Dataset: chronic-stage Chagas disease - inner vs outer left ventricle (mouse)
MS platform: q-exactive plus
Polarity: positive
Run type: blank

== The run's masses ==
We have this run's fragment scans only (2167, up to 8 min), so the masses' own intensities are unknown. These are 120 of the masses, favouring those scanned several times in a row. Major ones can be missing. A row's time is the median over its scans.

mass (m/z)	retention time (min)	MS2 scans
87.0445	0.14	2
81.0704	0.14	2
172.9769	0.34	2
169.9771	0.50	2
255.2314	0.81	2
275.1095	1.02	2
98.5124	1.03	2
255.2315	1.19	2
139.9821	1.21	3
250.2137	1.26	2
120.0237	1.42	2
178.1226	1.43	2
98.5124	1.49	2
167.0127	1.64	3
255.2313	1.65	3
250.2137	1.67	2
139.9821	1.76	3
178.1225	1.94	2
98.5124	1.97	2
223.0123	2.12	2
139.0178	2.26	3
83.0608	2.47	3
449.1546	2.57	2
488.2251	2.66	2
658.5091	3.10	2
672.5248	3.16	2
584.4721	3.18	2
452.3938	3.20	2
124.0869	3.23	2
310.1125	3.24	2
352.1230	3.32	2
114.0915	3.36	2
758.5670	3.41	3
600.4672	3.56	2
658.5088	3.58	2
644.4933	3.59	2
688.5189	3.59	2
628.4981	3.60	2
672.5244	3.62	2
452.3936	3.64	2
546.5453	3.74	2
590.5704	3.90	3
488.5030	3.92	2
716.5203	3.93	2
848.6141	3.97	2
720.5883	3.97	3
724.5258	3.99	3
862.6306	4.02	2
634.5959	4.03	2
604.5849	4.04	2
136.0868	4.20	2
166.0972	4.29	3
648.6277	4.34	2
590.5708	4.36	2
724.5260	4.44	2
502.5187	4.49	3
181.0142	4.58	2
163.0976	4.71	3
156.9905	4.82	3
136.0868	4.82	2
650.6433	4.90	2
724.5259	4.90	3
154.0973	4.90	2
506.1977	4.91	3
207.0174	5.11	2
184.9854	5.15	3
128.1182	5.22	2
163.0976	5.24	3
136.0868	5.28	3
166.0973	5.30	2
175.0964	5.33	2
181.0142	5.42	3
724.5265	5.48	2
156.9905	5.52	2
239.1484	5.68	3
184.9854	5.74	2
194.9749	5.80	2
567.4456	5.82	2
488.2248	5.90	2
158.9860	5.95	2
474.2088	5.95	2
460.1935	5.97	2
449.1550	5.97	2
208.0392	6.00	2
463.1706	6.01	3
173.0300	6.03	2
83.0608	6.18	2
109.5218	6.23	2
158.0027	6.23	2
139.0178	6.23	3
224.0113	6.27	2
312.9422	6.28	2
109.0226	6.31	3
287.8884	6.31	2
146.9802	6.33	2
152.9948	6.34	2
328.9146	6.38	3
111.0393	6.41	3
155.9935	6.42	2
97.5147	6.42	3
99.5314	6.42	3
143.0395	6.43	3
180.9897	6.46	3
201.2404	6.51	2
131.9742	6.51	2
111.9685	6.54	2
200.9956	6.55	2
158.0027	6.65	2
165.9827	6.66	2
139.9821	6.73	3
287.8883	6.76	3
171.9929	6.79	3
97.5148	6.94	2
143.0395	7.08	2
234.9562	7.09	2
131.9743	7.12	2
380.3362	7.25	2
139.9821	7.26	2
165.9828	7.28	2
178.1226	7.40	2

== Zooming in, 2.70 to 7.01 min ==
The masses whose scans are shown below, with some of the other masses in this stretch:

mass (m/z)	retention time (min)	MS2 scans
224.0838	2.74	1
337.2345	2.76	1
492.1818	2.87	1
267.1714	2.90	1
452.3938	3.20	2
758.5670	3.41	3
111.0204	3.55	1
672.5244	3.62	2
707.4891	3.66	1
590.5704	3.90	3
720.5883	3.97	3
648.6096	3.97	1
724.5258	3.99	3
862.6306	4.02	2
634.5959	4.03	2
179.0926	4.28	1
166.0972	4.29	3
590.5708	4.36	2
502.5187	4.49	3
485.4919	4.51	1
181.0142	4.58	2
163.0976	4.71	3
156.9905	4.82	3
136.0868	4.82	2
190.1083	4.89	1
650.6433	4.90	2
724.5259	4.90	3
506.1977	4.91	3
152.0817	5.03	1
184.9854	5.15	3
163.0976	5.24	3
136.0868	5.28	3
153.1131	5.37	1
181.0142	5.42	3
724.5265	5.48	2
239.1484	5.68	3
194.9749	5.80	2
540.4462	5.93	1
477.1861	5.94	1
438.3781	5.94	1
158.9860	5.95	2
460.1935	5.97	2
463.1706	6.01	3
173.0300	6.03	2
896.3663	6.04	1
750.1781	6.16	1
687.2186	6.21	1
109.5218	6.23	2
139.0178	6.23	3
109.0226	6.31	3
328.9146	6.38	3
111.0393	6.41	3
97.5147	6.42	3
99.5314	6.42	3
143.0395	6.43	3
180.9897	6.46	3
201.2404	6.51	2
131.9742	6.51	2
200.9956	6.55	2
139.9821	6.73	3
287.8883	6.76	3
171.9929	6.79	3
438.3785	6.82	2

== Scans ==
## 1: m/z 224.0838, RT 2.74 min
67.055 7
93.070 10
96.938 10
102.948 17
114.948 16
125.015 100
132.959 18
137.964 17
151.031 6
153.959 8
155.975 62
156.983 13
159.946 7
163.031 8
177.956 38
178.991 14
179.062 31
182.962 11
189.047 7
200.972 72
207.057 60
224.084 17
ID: Composition C12H15ClNO+; not identified further. A better scan would help confirm this. Much of the strong signal is not assigned to this ion.

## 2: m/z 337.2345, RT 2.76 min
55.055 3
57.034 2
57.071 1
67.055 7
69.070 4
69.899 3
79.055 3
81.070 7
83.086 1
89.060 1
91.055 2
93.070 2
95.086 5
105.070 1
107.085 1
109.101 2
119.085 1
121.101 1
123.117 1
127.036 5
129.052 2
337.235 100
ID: Likely formula C18H34O4 ([M+Na]+, ion C18H34NaO4+).
Peak formulas, by exact mass: 337.235: C18H34NaO4+ precursor; 129.052: C4H10NaO3+; 127.036: C4H8NaO3+; 123.117: C9H15+; 121.101: C9H13+; 119.085: C9H11+; 109.101: C8H13+; 107.085: C8H11+; 105.070: C8H9+; 95.086: C7H11+; 93.070: C7H9+; 91.055: C7H7+; 83.086: C6H11+; 81.070: C6H9+; 79.055: C6H7+; 69.070: C5H9+; 67.055: C5H7+; 57.071: C4H9+; 57.034: C3H5O+; 55.055: C4H7+

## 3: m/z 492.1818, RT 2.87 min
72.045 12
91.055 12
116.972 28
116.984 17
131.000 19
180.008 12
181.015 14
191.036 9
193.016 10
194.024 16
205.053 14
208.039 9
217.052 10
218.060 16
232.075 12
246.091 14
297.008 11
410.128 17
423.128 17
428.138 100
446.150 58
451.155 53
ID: Fragments with one fitting formula: 91.055 C7H7+, 72.045 C3H6NO+.

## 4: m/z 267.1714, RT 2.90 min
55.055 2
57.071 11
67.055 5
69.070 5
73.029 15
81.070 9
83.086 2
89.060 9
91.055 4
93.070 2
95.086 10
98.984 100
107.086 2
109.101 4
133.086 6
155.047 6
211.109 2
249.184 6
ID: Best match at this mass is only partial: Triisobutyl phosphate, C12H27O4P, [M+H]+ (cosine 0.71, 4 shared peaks). Formula candidates: C12H28O4P+, score 0.65. If right, neutral C12H27O4P, [M+H]+. Under C12H28O4P+: assigned ions: 155.047 C4H12O4P+, 109.101 C8H13+, 98.984 H4O4P+, 95.086 C7H11+, 81.070 C6H9+, 69.070 C5H9+, 67.055 C5H7+, 57.071 C4H9+.

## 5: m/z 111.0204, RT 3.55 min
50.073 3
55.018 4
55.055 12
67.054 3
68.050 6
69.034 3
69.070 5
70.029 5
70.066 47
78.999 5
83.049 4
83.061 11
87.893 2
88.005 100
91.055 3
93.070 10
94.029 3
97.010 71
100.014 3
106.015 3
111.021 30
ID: No confident match or formula.

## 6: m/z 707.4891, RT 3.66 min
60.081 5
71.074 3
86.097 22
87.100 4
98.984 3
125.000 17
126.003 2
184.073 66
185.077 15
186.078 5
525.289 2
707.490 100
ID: Fragments with one fitting formula: 86.097 C5H12N+, 60.081 C3H10N+.

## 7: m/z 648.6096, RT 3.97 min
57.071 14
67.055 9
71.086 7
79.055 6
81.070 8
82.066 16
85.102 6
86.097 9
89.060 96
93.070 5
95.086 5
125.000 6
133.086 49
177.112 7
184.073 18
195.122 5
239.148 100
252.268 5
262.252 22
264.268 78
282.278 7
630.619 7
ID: Fragments with one fitting formula: 95.086 C7H11+, 89.060 C4H9O2+, 86.097 C5H12N+, 85.102 C6H13+, 82.066 C5H8N+, 81.070 C6H9+, 79.055 C6H7+, 71.086 C5H11+, 67.055 C5H7+, 57.071 C4H9+.

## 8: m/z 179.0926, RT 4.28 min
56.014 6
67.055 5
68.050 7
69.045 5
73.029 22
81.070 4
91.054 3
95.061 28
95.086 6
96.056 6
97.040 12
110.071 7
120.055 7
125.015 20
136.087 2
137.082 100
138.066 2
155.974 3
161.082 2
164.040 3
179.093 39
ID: Likely formula C8H10N4O ([M+H]+, ion C8H11N4O+). Likely class: Azoles.
Peak formulas, by exact mass: 179.093: C8H11N4O+ precursor; 137.082: C6H9N4+ (loss of C2H2O); 110.071: C5H8N3+ (loss of C3H3NO); 97.040: C4H5N2O+ (loss of C4H6N2); 96.056: C4H6N3+ (loss of C4H5NO); 95.061: C5H7N2+ (loss of C3H4N2O); 81.070: C6H9+ (loss of C2H2N4O); 69.045: C3H5N2+; 68.050: C4H6N+; 67.055: C5H7+; 56.014: C2H2NO+
Ranked candidates for C8H10N4O [M+H]+: 5-methyl-3-[(4-methylpyrazol-1-yl)methyl]-1,2,4-oxadiazole, Cc1cnn(Cc2noc(C)n2)c1 11%; 5-methyl-3-[(5-methylpyrazol-1-yl)methyl]-1,2,4-oxadiazole, Cc1nc(Cn2nccc2C)no1 5%; 5-methyl-3-[(3-methylpyrazol-1-yl)methyl]-1,2,4-oxadiazole, Cc1ccn(Cc2noc(C)n2)n1 4%; none of these 80%

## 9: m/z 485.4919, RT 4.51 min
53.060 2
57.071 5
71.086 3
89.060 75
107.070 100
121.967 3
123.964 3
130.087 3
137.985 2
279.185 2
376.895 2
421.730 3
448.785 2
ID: Formula candidates: C31H65O3+, score 0.86. If right, neutral C31H64O3, [M+H]+. Under C31H65O3+: fragments: 107.070 C4H11O3+, 57.071 C4H9+.

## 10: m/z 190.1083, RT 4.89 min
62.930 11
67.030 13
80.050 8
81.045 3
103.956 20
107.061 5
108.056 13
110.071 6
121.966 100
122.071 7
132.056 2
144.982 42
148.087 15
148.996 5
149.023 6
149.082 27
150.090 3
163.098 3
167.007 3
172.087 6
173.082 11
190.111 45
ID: Composition C9H12N5+; not identified further. Another ion of the same compound would help confirm this. Much of the strong signal is not assigned to this ion.

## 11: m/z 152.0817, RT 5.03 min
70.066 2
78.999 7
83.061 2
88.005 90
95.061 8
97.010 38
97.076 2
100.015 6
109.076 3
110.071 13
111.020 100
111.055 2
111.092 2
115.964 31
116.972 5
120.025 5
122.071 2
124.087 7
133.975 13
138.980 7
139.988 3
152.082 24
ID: Tentative composition C7H10N3O+. Another ion of the same compound would help confirm this. Much of the strong signal is not assigned to this ion.

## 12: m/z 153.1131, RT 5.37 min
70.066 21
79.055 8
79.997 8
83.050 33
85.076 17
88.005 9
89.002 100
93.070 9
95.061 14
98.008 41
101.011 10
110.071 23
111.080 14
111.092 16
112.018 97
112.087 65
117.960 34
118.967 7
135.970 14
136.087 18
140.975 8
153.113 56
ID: Tentative composition C7H13N4+.

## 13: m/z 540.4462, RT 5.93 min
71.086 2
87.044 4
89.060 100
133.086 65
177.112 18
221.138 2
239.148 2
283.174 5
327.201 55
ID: Tentatively CCCCCCCCCCCCCCOCCOCCOCCOCCOCCOCCOCCO or a related isomer (C28H58O8, [M+NH4]+).
Peak formulas, by exact mass: 327.201: C14H31O8+; 87.044: C4H7O2+

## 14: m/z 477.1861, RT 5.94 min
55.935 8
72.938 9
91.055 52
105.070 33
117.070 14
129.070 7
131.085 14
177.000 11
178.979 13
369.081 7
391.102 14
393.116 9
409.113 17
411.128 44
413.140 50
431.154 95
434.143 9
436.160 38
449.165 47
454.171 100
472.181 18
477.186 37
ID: Fragments with one fitting formula: 131.085 C10H11+, 129.070 C10H9+, 117.070 C9H9+, 105.070 C8H9+, 91.055 C7H7+.

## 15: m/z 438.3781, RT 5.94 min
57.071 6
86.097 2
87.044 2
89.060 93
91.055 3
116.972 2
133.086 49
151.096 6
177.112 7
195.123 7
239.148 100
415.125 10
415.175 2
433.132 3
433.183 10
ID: Likely formula C23H48O6 ([M+NH4]+, ion C23H52NO6+).
Peak formulas, by exact mass: 239.148: C10H23O6+; 195.123: C8H19O5+; 151.096: C6H15O4+; 57.071: C4H9+
Ranked candidates for C23H48O6 [M+NH4]+: CCCCCCCCCCCC(C)OCCOCCOCCOCCOCCO (in silico) 12%; 2-[2-[2-[2-(2-tridecoxyethoxy)ethoxy]ethoxy]ethoxy]ethanol, CCCCCCCCCCCCCOCCOCCOCCOCCOCCO 9%; none of these 79%

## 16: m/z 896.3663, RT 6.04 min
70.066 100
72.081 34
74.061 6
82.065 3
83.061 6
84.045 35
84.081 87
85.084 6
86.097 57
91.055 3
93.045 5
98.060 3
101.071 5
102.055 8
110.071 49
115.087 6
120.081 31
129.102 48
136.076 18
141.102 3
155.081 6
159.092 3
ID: Fragments with one fitting formula: 120.081 C8H10N+, 115.087 C5H11N2O+, 110.071 C5H8N3+, 102.055 C4H8NO2+, 101.071 C4H9N2O+, 93.045 C5H5N2+, 86.097 C5H12N+, 84.081 C5H10N+, 84.045 C4H6NO+, 83.061 C4H7N2+, 74.061 C3H8NO+, 72.081 C4H10N+, 70.066 C4H8N+.

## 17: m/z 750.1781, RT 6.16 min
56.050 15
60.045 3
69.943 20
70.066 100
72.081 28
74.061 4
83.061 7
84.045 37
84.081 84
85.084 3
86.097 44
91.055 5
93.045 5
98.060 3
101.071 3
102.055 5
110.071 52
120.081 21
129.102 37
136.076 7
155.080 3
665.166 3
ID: Formula candidates: C23H36N5O23+, score 0.17. Fragments with one fitting formula: 136.076 C8H10NO+, 120.081 C8H10N+, 110.071 C5H8N3+, 86.097 C5H12N+, 84.081 C5H10N+, 84.045 C4H6NO+, 83.061 C4H7N2+, 72.081 C4H10N+, 70.066 C4H8N+, 56.050 C3H6N+.

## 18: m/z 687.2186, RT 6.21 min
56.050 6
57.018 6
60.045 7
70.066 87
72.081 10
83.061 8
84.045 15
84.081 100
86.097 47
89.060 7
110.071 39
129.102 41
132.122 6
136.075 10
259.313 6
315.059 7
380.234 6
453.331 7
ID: Formula candidates: C24H39N4O19+, score 0.45. Fragments with one fitting formula: 110.071 C5H8N3+, 89.060 C4H9O2+, 86.097 C5H12N+, 84.081 C5H10N+, 84.045 C4H6NO+, 83.061 C4H7N2+, 72.081 C4H10N+, 70.066 C4H8N+, 60.045 C2H6NO+, 56.050 C3H6N+.

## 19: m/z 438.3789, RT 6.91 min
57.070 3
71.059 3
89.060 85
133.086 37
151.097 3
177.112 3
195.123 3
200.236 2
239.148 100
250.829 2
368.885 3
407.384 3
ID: Likely formula C23H48O6 ([M+NH4]+, ion C23H52NO6+).
Peak formulas, by exact mass: 239.148: C10H23O6+
Ranked candidates for C23H48O6 [M+NH4]+: 2-[2-[2-[2-(2-tridecoxyethoxy)ethoxy]ethoxy]ethoxy]ethanol, CCCCCCCCCCCCCOCCOCCOCCOCCOCCO 20%; CCCCCCCCCCCC(C)OCCOCCOCCOCCOCCO (in silico) 11%; none of these 69%

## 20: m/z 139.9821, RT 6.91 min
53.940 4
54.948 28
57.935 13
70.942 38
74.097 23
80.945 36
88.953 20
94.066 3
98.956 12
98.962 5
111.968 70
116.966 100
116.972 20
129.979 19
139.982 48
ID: Likely inorganic or metal-containing ion.

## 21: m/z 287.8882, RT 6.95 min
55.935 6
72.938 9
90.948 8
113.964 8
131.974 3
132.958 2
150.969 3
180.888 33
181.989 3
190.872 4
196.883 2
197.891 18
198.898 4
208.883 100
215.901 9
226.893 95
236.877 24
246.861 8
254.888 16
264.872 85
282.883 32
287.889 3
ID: Likely inorganic or metal-containing ion.

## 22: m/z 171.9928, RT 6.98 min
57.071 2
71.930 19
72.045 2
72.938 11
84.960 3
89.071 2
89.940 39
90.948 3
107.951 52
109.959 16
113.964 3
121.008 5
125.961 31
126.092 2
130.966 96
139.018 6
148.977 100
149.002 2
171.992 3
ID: Likely inorganic or metal-containing ion.

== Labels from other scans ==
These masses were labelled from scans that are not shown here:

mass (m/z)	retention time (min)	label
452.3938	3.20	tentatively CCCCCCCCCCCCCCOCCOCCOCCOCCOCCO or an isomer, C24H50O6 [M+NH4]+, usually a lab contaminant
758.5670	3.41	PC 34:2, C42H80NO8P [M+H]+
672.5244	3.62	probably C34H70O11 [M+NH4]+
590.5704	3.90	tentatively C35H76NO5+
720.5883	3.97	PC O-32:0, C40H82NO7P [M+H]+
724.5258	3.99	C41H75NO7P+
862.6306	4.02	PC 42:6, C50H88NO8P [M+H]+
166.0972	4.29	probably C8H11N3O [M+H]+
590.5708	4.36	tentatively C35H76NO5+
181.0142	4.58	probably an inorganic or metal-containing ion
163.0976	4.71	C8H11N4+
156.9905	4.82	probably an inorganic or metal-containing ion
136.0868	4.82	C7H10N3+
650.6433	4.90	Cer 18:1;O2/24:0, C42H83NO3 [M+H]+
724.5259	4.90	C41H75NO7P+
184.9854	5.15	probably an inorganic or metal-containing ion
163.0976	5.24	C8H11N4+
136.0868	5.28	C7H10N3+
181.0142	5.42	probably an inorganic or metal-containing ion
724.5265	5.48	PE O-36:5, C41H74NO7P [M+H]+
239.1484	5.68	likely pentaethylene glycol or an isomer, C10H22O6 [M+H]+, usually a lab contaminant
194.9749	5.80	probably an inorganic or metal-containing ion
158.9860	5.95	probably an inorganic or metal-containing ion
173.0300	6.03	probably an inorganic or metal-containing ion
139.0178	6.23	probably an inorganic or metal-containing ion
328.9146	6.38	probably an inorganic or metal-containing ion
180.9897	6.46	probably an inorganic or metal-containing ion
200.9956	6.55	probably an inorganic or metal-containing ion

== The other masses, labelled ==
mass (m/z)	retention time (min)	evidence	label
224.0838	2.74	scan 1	probably C12H15ClNO+ (the spectrum may be mixed)
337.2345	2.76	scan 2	probably C18H34O4 [M+Na]+
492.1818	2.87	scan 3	unassigned
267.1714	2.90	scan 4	unassigned
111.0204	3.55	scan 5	unassigned
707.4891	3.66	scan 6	unassigned
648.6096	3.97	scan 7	unassigned
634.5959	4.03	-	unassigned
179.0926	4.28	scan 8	probably C8H10N4O [M+H]+
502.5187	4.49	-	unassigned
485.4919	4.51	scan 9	unassigned
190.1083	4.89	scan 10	probably C9H12N5+ (the spectrum may be mixed)
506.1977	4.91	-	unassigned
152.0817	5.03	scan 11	tentatively C7H10N3O+ (the spectrum may be mixed)
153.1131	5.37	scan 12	tentatively C7H13N4+
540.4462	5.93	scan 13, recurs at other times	tentatively CCCCCCCCCCCCCCOCCOCCOCCOCCOCCOCCOCCO or an isomer, C28H58O8 [M+NH4]+, usually a lab contaminant (perhaps background, or a peak's tail)
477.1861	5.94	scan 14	unassigned
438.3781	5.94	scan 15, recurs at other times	probably C23H48O6 [M+NH4]+ (perhaps background, or a peak's tail)
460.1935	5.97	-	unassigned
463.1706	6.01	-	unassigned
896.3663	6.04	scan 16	unassigned
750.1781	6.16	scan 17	unassigned
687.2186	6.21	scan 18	unassigned
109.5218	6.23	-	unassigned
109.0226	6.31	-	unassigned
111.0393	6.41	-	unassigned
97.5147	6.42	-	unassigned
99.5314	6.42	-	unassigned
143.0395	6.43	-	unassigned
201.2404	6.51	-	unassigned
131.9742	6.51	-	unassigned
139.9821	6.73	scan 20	probably an inorganic or metal-containing ion
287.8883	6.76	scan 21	probably an inorganic or metal-containing ion
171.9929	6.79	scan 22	probably an inorganic or metal-containing ion
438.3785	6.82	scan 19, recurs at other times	probably C23H48O6 [M+NH4]+ (perhaps background, or a peak's tail)